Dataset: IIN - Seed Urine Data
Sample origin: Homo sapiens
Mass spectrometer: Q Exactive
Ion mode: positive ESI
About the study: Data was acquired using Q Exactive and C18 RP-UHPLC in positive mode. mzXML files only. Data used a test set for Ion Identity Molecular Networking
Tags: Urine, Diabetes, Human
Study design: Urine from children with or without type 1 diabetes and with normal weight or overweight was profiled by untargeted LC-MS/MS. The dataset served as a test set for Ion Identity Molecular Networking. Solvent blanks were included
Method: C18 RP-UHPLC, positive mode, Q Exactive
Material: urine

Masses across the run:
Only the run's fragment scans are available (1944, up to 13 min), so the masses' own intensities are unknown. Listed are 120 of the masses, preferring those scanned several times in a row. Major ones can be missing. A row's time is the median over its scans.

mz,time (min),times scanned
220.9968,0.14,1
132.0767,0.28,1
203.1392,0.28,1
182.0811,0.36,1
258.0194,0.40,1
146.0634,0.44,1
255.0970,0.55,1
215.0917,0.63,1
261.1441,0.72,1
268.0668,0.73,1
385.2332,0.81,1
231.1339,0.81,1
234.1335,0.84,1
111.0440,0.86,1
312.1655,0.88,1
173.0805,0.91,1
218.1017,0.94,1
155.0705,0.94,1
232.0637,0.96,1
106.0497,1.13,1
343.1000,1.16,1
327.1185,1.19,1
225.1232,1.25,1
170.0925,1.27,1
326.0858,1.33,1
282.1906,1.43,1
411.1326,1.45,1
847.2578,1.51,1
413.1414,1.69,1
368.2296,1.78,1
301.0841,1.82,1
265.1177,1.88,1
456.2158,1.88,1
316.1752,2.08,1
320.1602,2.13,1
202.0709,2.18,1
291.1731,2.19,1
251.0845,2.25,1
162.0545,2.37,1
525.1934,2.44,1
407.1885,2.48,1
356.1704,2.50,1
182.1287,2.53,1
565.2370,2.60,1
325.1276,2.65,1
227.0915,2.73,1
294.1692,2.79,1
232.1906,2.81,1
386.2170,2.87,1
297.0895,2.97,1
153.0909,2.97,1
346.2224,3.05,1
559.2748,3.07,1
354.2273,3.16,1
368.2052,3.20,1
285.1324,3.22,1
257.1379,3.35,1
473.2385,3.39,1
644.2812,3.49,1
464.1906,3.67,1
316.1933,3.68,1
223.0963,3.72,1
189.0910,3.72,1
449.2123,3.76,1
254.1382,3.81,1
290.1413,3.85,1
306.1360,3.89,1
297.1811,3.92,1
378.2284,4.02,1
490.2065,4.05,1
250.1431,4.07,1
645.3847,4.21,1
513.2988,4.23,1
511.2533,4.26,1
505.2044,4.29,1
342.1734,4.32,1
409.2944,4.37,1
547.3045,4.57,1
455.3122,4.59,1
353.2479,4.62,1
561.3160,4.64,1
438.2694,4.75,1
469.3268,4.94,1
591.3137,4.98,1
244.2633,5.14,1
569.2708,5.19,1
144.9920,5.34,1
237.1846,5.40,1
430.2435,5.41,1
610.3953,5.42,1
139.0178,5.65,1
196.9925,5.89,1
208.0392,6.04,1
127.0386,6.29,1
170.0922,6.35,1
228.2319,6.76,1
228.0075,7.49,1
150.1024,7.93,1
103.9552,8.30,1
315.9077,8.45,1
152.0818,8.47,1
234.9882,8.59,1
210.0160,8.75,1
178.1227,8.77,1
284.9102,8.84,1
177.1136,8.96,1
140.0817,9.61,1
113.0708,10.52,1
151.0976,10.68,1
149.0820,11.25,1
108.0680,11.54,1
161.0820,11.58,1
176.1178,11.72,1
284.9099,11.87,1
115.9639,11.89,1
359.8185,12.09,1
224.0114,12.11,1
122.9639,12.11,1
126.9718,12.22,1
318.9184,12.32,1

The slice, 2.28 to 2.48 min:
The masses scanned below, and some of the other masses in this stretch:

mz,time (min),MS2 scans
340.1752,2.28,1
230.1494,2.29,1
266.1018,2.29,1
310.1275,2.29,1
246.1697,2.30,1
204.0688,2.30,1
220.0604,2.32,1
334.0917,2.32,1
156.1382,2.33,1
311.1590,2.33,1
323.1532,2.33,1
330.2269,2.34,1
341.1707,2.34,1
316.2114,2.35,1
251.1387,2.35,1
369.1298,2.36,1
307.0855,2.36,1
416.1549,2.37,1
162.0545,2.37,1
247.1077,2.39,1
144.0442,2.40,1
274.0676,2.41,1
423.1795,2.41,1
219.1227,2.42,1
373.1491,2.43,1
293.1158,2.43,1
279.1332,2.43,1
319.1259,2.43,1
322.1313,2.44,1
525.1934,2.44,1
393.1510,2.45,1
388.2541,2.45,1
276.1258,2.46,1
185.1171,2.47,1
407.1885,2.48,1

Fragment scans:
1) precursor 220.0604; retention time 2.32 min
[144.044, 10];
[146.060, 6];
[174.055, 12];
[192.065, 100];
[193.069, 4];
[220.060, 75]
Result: Tentatively 4-hydroxy-8-methoxyquinoline-2-carboxylic acid, COc1cccc2c(O)cc(C(=O)O)nc12 (C11H9NO4, [M+H]+).
Candidates for C11H9NO4 [M+H]+, with the chance of each: 4-hydroxy-8-methoxyquinoline-2-carboxylic acid, COc1cccc2c(O)cc(C(=O)O)nc12, p=55% | other, p=45%
Assigned peaks: 220.060 C11H10NO4+ (precursor) | 192.065 C10H10NO3+ (loss of CO) | 174.055 C10H8NO2+ (loss of CH2O2) | 146.060 C9H8NO+ (loss of C2H2O3) | 144.044 C9H6NO+ (loss of C2H4O3)

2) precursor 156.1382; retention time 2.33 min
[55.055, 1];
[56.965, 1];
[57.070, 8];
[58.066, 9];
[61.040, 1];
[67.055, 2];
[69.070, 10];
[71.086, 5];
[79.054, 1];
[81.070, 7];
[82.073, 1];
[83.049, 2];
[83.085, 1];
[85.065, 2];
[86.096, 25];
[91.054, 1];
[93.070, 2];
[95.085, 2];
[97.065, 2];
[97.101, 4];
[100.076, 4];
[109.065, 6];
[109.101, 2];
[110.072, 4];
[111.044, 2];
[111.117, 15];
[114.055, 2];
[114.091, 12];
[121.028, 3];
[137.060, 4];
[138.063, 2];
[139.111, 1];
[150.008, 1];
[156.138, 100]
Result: Tentatively the lipid FA 9:1 amide (C9H17NO, [M+H]+).
Assigned peaks: 156.138 C9H18NO+ (precursor) | 139.111 C9H15O+ (loss of NH3) | 114.091 C6H12NO+ (loss of C3H6) | 111.117 C8H15+ (loss of CH3NO) | 109.101 C8H13+ (loss of CH5NO) | 100.076 C5H10NO+ (loss of C4H8) | 97.101 C7H13+ (loss of C2H5NO) | 97.065 C6H9O+ (loss of C3H9N) | 95.085 C7H11+ (loss of C2H7NO) | 93.070 C7H9+ | 86.096 C5H12N+ (loss of C4H6O) | 85.065 C5H9O+ (loss of C4H9N) | 83.085 C6H11+ (loss of C3H7NO) | 83.049 C5H7O+ (loss of C4H11N) | 81.070 C6H9+ (loss of C3H9NO) | 79.054 C6H7+ | 71.086 C5H11+ (loss of C4H7NO) | 69.070 C5H9+ (loss of C4H9NO) | 67.055 C5H7+ (loss of C4H11NO) | 58.066 C3H8N+ (loss of C6H10O) | 57.070 C4H9+ (loss of C5H9NO) | 55.055 C4H7+

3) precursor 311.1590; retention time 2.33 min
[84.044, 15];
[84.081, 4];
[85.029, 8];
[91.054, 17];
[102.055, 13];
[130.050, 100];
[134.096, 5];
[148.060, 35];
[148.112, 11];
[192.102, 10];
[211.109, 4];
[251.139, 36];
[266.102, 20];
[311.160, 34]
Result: Candidate ion formulas, none certain: C15H23N2O5+ 0.86. Top candidate: [M+H]+ of C15H22N2O5. If C15H23N2O5+: assigned product ions: 266.102 C13H16NO5+, 251.139 C13H19N2O3+, 211.109 C10H15N2O3+, 192.102 C11H14NO2+, 148.112 C10H14N+, 148.060 C5H10NO4+, 134.096 C9H12N+, 130.050 C5H8NO3+, 102.055 C4H8NO2+, 91.054 C7H7+, 85.029 C4H5O2+, 84.081 C5H10N+, 84.044 C4H6NO+. Losses from the precursor: C2H7N to 266.102, C2H4O2 to 251.139.

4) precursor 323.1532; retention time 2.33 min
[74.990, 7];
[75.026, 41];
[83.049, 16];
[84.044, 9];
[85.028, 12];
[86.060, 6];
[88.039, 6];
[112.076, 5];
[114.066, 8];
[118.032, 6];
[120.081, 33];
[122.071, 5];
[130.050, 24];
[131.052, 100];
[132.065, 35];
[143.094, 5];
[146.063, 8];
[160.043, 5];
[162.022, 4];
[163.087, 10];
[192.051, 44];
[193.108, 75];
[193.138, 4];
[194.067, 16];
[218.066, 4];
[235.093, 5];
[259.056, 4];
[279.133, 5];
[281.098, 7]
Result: Small ions: 120.081 C8H10N+, 114.066 C4H8N3O+, 112.076 C6H10NO+, 88.039 C3H6NO2+, 86.060 C4H8NO+, 85.028 C4H5O2+, 84.044 C4H6NO+, 83.049 C5H7O+. Commonly read as 120.081 (phenylalanine immonium), though other structures fit.

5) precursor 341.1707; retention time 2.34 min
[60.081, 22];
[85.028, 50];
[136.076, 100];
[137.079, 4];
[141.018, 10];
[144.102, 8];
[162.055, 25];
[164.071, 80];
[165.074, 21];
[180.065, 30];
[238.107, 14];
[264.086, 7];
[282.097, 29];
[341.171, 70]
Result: Tentative composition C16H25N2O6+.
Assigned peaks: 341.171 C16H25N2O6+ (precursor) | 282.097 C13H16NO6+ (loss of C3H9N) | 264.086 C13H14NO5+ | 238.107 C12H16NO4+ | 180.065 C9H10NO3+ | 164.071 C9H10NO2+ | 162.055 C9H8NO2+ | 144.102 C7H14NO2+ | 141.018 C6H5O4+ | 136.076 C8H10NO+ | 85.028 C4H5O2+ | 60.081 C3H10N+

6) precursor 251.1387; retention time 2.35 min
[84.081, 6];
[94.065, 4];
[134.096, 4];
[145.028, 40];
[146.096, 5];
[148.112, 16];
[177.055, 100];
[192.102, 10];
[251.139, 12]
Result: Tentative composition C13H19N2O3+.
Candidates for C13H18N2O3 [M+H]+, with the chance of each: COc1cc(C=CC(=O)NCCCN)ccc1O, p=33% | other, p=67%
Assigned peaks: 251.139 C13H19N2O3+ (precursor) | 192.102 C11H14NO2+ (loss of C2H5NO) | 177.055 C10H9O3+ (loss of C3H10N2) | 148.112 C10H14N+ | 146.096 C10H12N+ | 134.096 C9H12N+ | 94.065 C6H8N+ | 84.081 C5H10N+

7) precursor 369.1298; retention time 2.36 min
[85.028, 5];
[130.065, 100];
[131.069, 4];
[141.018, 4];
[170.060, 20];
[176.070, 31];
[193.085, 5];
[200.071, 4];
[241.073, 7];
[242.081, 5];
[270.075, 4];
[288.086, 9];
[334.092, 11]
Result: Likely formula C16H17NO8 ([M+NH4]+, ion C16H21N2O8+).
Candidates for C16H17NO8 [M+NH4]+, with the chance of each: O=C(O)Cc1cn(C2OC(C(=O)O)C(O)C(O)C2O)c2ccccc12 (in silico), p=11% | other, p=89%
Assigned peaks: 334.092 C16H16NO7+ (loss of H2O + NH3) | 288.086 C15H14NO5+ | 270.075 C15H12NO4+ | 242.081 C14H12NO3+ | 200.071 C12H10NO2+ | 176.070 C10H10NO2+ | 170.060 C11H8NO+ | 141.018 C6H5O4+ | 130.065 C9H8N+ | 85.028 C4H5O2+

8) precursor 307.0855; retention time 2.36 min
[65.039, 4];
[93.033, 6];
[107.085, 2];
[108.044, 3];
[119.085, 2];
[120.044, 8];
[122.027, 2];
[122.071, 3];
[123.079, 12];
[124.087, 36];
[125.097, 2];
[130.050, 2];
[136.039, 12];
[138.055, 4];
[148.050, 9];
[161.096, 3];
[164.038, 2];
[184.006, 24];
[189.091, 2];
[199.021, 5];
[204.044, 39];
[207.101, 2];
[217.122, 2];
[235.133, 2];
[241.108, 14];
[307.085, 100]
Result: [M+H]+ of C13H14N4O3S, probably Cc1cc(C)nc(NS(=O)(=O)c2ccc(NC=O)cc2)n1.
Candidates for C13H14N4O3S [M+H]+, with the chance of each: Cc1cc(C)nc(NS(=O)(=O)c2ccc(NC=O)cc2)n1, p=71% | other, p=29%
Assigned peaks: 307.085 C13H15N4O3S+ (precursor) | 241.108 C13H13N4O+ (loss of H2O2S) | 204.044 C6H10N3O3S+ | 184.006 C7H6NO3S+ | 164.038 C5H10NO3S+ | 161.096 C11H13O+ | 148.050 C7H6N3O+ | 138.055 C7H8NO2+ | 136.039 C7H6NO2+ | 130.050 C5H8NO3+ | 124.087 C6H10N3+ | 123.079 C6H9N3+• | 122.071 C6H8N3+ | 122.027 C3H8NO2S+ | 120.044 C7H6NO+ | 119.085 C9H11+ | 108.044 C6H6NO+ | 107.085 C8H11+ | 93.033 C6H5O+ | 65.039 C5H5+

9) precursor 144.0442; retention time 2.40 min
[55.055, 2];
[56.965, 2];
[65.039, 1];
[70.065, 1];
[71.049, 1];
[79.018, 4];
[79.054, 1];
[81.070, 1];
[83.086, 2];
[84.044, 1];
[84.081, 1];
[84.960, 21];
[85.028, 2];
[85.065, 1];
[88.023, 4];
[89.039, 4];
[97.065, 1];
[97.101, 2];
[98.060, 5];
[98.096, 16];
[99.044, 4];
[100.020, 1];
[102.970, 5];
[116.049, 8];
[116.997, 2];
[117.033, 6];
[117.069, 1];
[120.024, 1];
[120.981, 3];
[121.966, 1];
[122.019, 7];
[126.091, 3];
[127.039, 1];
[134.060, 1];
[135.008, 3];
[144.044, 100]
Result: Tentative composition C9H6NO+. A better scan would help confirm this.

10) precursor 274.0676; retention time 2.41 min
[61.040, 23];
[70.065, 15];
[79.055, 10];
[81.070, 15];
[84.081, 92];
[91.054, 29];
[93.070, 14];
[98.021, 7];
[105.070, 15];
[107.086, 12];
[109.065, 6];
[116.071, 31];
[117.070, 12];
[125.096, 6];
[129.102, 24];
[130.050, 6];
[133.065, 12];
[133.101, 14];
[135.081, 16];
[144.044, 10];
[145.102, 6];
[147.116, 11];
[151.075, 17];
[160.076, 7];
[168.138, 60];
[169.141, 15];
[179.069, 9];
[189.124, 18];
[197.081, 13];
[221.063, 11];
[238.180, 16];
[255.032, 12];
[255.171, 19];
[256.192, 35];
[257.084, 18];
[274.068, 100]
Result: Likely formula C12H13NO5 ([M+Na]+, ion C12H13NNaO5+). A better scan would help confirm this.
Assigned peaks: 274.068 C12H13NNaO5+ (precursor) | 197.081 C10H13O4+ (loss of C2NNaO) | 160.076 C10H10NO+ | 151.075 C9H11O2+ | 144.044 C9H6NO+ | 135.081 C9H11O+ | 133.101 C10H13+ | 133.065 C9H9O+ | 130.050 C5H8NO3+ | 117.070 C9H9+ | 116.071 C5H10NO2+ | 109.065 C7H9O+ | 107.086 C8H11+ | 105.070 C8H9+ | 98.021 C2H5NNaO2+ | 93.070 C7H9+ | 91.054 C7H7+ | 84.081 C5H10N+ | 81.070 C6H9+ | 79.055 C6H7+ | 70.065 C4H8N+

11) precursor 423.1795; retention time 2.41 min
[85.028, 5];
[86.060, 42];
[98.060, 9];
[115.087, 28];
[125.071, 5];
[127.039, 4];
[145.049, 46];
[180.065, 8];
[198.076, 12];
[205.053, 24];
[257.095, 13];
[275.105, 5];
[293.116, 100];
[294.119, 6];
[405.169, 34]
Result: Tentatively CC(C)(CO)C(O)C(=O)NCCC(=O)NCCSC(=O)CC(O)CCC(=O)O (C17H30N2O8S, [M+H]+).
Candidates for C17H30N2O8S [M+H]+, with the chance of each: CC(C)(CO)C(O)C(=O)NCCC(=O)NCCSC(=O)CC(O)CCC(=O)O, p=66% | other, p=34%
Assigned peaks: 405.169 C17H29N2O7S+ (loss of H2O) | 293.116 C11H21N2O5S+ | 275.105 C11H19N2O4S+ | 257.095 C11H17N2O3S+ | 205.053 C8H13O4S+ | 198.076 C9H12NO4+ | 180.065 C9H10NO3+ | 145.049 C6H9O4+ | 127.039 C6H7O3+ | 125.071 C6H9N2O+ | 115.087 C5H11N2O+ | 98.060 C5H8NO+ | 86.060 C4H8NO+ | 85.028 C4H5O2+

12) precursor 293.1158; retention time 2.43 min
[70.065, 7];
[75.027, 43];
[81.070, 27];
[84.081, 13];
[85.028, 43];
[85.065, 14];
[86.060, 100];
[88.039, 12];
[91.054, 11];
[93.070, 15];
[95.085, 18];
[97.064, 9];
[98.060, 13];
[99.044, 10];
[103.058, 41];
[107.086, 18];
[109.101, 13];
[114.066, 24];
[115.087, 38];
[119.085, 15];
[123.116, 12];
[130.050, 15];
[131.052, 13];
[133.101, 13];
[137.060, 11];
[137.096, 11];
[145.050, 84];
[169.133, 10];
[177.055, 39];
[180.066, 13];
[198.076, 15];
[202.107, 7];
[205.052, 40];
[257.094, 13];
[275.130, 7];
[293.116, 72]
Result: Candidate ion formulas, none certain: C11H21N2O5S+ 0.59. Top candidate: [M+H]+ of C11H20N2O5S. If C11H21N2O5S+: assigned ions: 205.052 C8H13O4S+, 202.107 C9H16NO4+, 198.076 C9H12NO4+, 180.066 C9H10NO3+, 177.055 C10H9O3+, 169.133 C9H17N2O+, 145.050 C6H9O4+, 137.096 C9H13O+, 137.060 C8H9O2+, 133.101 C10H13+, 131.052 C6H11OS+, 130.050 C5H8NO3+, 123.116 C9H15+, 119.085 C9H11+, 115.087 C5H11N2O+, 109.101 C8H13+, 107.086 C8H11+, 103.058 C5H11S+, 99.044 C5H7O2+, 98.060 C5H8NO+, 97.064 C6H9O+, 95.085 C7H11+, 93.070 C7H9+, 91.054 C7H7+, 88.039 C3H6NO2+, 86.060 C4H8NO+, 85.065 C5H9O+, 85.028 C4H5O2+, 84.081 C5H10N+, 81.070 C6H9+, 75.027 C3H7S+, 70.065 C4H8N+.

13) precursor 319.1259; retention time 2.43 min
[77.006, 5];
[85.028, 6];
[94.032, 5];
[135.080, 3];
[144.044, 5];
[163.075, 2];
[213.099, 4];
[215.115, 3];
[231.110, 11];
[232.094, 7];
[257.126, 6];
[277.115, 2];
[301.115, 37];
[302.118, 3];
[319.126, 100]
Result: Likely formula C14H20N2O5 ([M+Na]+, ion C14H20N2NaO5+).
Candidates for C14H20N2O5 [M+Na]+, with the chance of each: CC(=O)NC(CCCCn1c(C=O)ccc1CO)C(=O)O (in silico), p=13% | CC=CC1CC(C(=O)O)N2C(=O)CC(O)C(NC(C)=O)C12, p=10% | other, p=77%
Assigned peaks: 319.126 C14H20N2NaO5+ (precursor) | 301.115 C14H18N2NaO4+ (loss of H2O) | 277.115 C12H18N2NaO4+ (loss of C2H2O) | 257.126 C13H18N2NaO2+ (loss of CH2O3) | 232.094 C11H15NNaO3+ (loss of C3H5NO2) | 231.110 C11H16N2NaO2+ (loss of C3H4O3) | 215.115 C11H16N2NaO+ | 213.099 C11H14N2NaO+ | 163.075 C10H11O2+ | 144.044 C9H6NO+ | 135.080 C9H11O+ | 85.028 C4H5O2+

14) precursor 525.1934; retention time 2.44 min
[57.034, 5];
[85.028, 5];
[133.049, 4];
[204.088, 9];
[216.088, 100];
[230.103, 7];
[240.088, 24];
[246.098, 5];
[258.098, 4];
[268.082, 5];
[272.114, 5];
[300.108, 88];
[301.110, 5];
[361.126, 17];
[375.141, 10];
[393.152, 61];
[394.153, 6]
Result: Tentatively COC(=O)NC(C(=O)OC)C(O)Cc1c(C)nc2n(C)c3c(ncn3C3OC(CO)C(O)C3O)c(=O)n12 (C21H28N6O10, [M+H]+).
Candidates for C21H28N6O10 [M+H]+, with the chance of each: COC(=O)NC(C(=O)OC)C(O)Cc1c(C)nc2n(C)c3c(ncn3C3OC(CO)C(O)C3O)c(=O)n12, p=59% | other, p=41%
Assigned peaks: 393.152 C16H21N6O6+ | 230.103 C11H12N5O+ | 216.088 C10H10N5O+ | 204.088 C9H10N5O+ | 133.049 C5H9O4+ | 85.028 C4H5O2+ | 57.034 C3H5O+

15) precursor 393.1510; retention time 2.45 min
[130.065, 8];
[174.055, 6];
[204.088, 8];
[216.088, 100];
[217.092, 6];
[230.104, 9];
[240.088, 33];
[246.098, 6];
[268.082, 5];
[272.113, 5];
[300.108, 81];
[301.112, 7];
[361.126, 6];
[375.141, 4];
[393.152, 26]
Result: Tentatively COC(=O)NC(C(=O)OC)C(O)Cc1c(C)nc2n(C)c3nc[nH]c3c(=O)n12 (C16H20N6O6, [M+H]+).
Candidates for C16H20N6O6 [M+H]+, with the chance of each: COC(=O)NC(C(=O)OC)C(O)Cc1c(C)nc2n(C)c3nc[nH]c3c(=O)n12, p=66% | COC(=O)NC(CC(O)c1c(C)nc2n(C)c3nc[nH]c3c(=O)n12)C(=O)OC (in silico), p=3% | other, p=31%
Assigned peaks: 393.152 C16H21N6O6+ (precursor) | 375.141 C16H19N6O5+ (loss of H2O) | 361.126 C15H17N6O5+ (loss of CH4O) | 300.108 C14H14N5O3+ (loss of C2H7NO3) | 230.104 C11H12N5O+ | 216.088 C10H10N5O+ | 204.088 C9H10N5O+ | 174.055 C10H8NO2+ | 130.065 C9H8N+

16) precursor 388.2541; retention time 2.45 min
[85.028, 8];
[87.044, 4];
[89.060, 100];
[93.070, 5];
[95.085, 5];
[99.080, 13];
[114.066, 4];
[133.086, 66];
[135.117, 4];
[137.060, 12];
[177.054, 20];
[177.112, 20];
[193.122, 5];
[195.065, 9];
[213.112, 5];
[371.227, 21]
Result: [M+NH4]+ of C16H34O9, probably Octaethylene glycol, OCCOCCOCCOCCOCCOCCOCCOCCO.
Candidates for C16H34O9 [M+NH4]+, with the chance of each: Octaethylene glycol, OCCOCCOCCOCCOCCOCCOCCOCCO, p=88% | other, p=12%
Assigned peaks: 371.227 C16H35O9+ (loss of NH3) | 213.112 C11H17O4+ | 195.065 C10H11O4+ | 193.122 C12H17O2+ | 177.112 C8H17O4+ | 177.054 C10H9O3+ | 137.060 C8H9O2+ | 135.117 C10H15+ | 133.086 C6H13O3+ | 99.080 C6H11O+ | 95.085 C7H11+ | 93.070 C7H9+ | 89.060 C4H9O2+ | 87.044 C4H7O2+ | 85.028 C4H5O2+

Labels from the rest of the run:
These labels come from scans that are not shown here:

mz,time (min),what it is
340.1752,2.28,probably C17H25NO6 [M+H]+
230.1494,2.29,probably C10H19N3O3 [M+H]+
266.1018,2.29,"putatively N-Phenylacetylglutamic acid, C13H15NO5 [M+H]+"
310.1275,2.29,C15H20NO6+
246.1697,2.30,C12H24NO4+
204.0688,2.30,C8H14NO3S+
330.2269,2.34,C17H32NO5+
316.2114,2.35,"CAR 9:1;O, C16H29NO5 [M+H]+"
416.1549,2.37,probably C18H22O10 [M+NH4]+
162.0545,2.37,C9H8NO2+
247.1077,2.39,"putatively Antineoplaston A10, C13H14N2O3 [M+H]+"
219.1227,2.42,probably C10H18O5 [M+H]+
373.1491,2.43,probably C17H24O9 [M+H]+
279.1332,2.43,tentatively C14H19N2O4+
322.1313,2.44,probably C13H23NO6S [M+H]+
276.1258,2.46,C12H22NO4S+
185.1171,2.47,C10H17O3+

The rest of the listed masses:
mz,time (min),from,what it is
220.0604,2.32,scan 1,"tentatively 4-hydroxy-8-methoxyquinoline-2-carboxylic acid, C11H9NO4 [M+H]+"
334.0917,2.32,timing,probably [M+H-H2O]+ of the molecule that gives 369.1298 (C16H17NO8)
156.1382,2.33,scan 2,"tentatively FA 9:1 amide, C9H17NO [M+H]+"
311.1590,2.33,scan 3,unassigned
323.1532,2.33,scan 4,unassigned
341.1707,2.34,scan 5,tentatively C16H25N2O6+
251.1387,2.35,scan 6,tentatively C13H19N2O3+
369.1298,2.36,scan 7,probably C16H17NO8 [M+NH4]+
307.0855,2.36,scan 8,"likely Cc1cc(C)nc(NS(=O)(=O)c2ccc(NC=O)cc2)n1, C13H14N4O3S [M+H]+"
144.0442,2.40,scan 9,tentatively C9H6NO+
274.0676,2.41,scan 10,probably C12H13NO5 [M+Na]+
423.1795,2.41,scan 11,"tentatively CC(C)(CO)C(O)C(=O)NCCC(=O)NCCSC(=O)CC(O)CCC(=O)O, C17H30N2O8S [M+H]+"
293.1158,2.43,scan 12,unassigned
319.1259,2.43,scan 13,probably C14H20N2O5 [M+Na]+
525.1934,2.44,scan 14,"tentatively COC(=O)NC(C(=O)OC)C(O)Cc1c(C)nc2n(C)c3c(ncn3C3OC(CO)C(O)C3O)c(=O)n12, C21H28N6O10 [M+H]+"
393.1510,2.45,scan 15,"tentatively COC(=O)NC(C(=O)OC)C(O)Cc1c(C)nc2n(C)c3nc[nH]c3c(=O)n12, C16H20N6O6 [M+H]+"
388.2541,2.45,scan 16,"likely Octaethylene glycol, C16H34O9 [M+NH4]+, usually a lab contaminant"
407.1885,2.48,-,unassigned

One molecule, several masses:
- At 2.36 min, 2 masses probably come from one molecule, C16H17NO8: 369.1298 [M+NH4]+ and 334.0917 [M+H-H2O]+.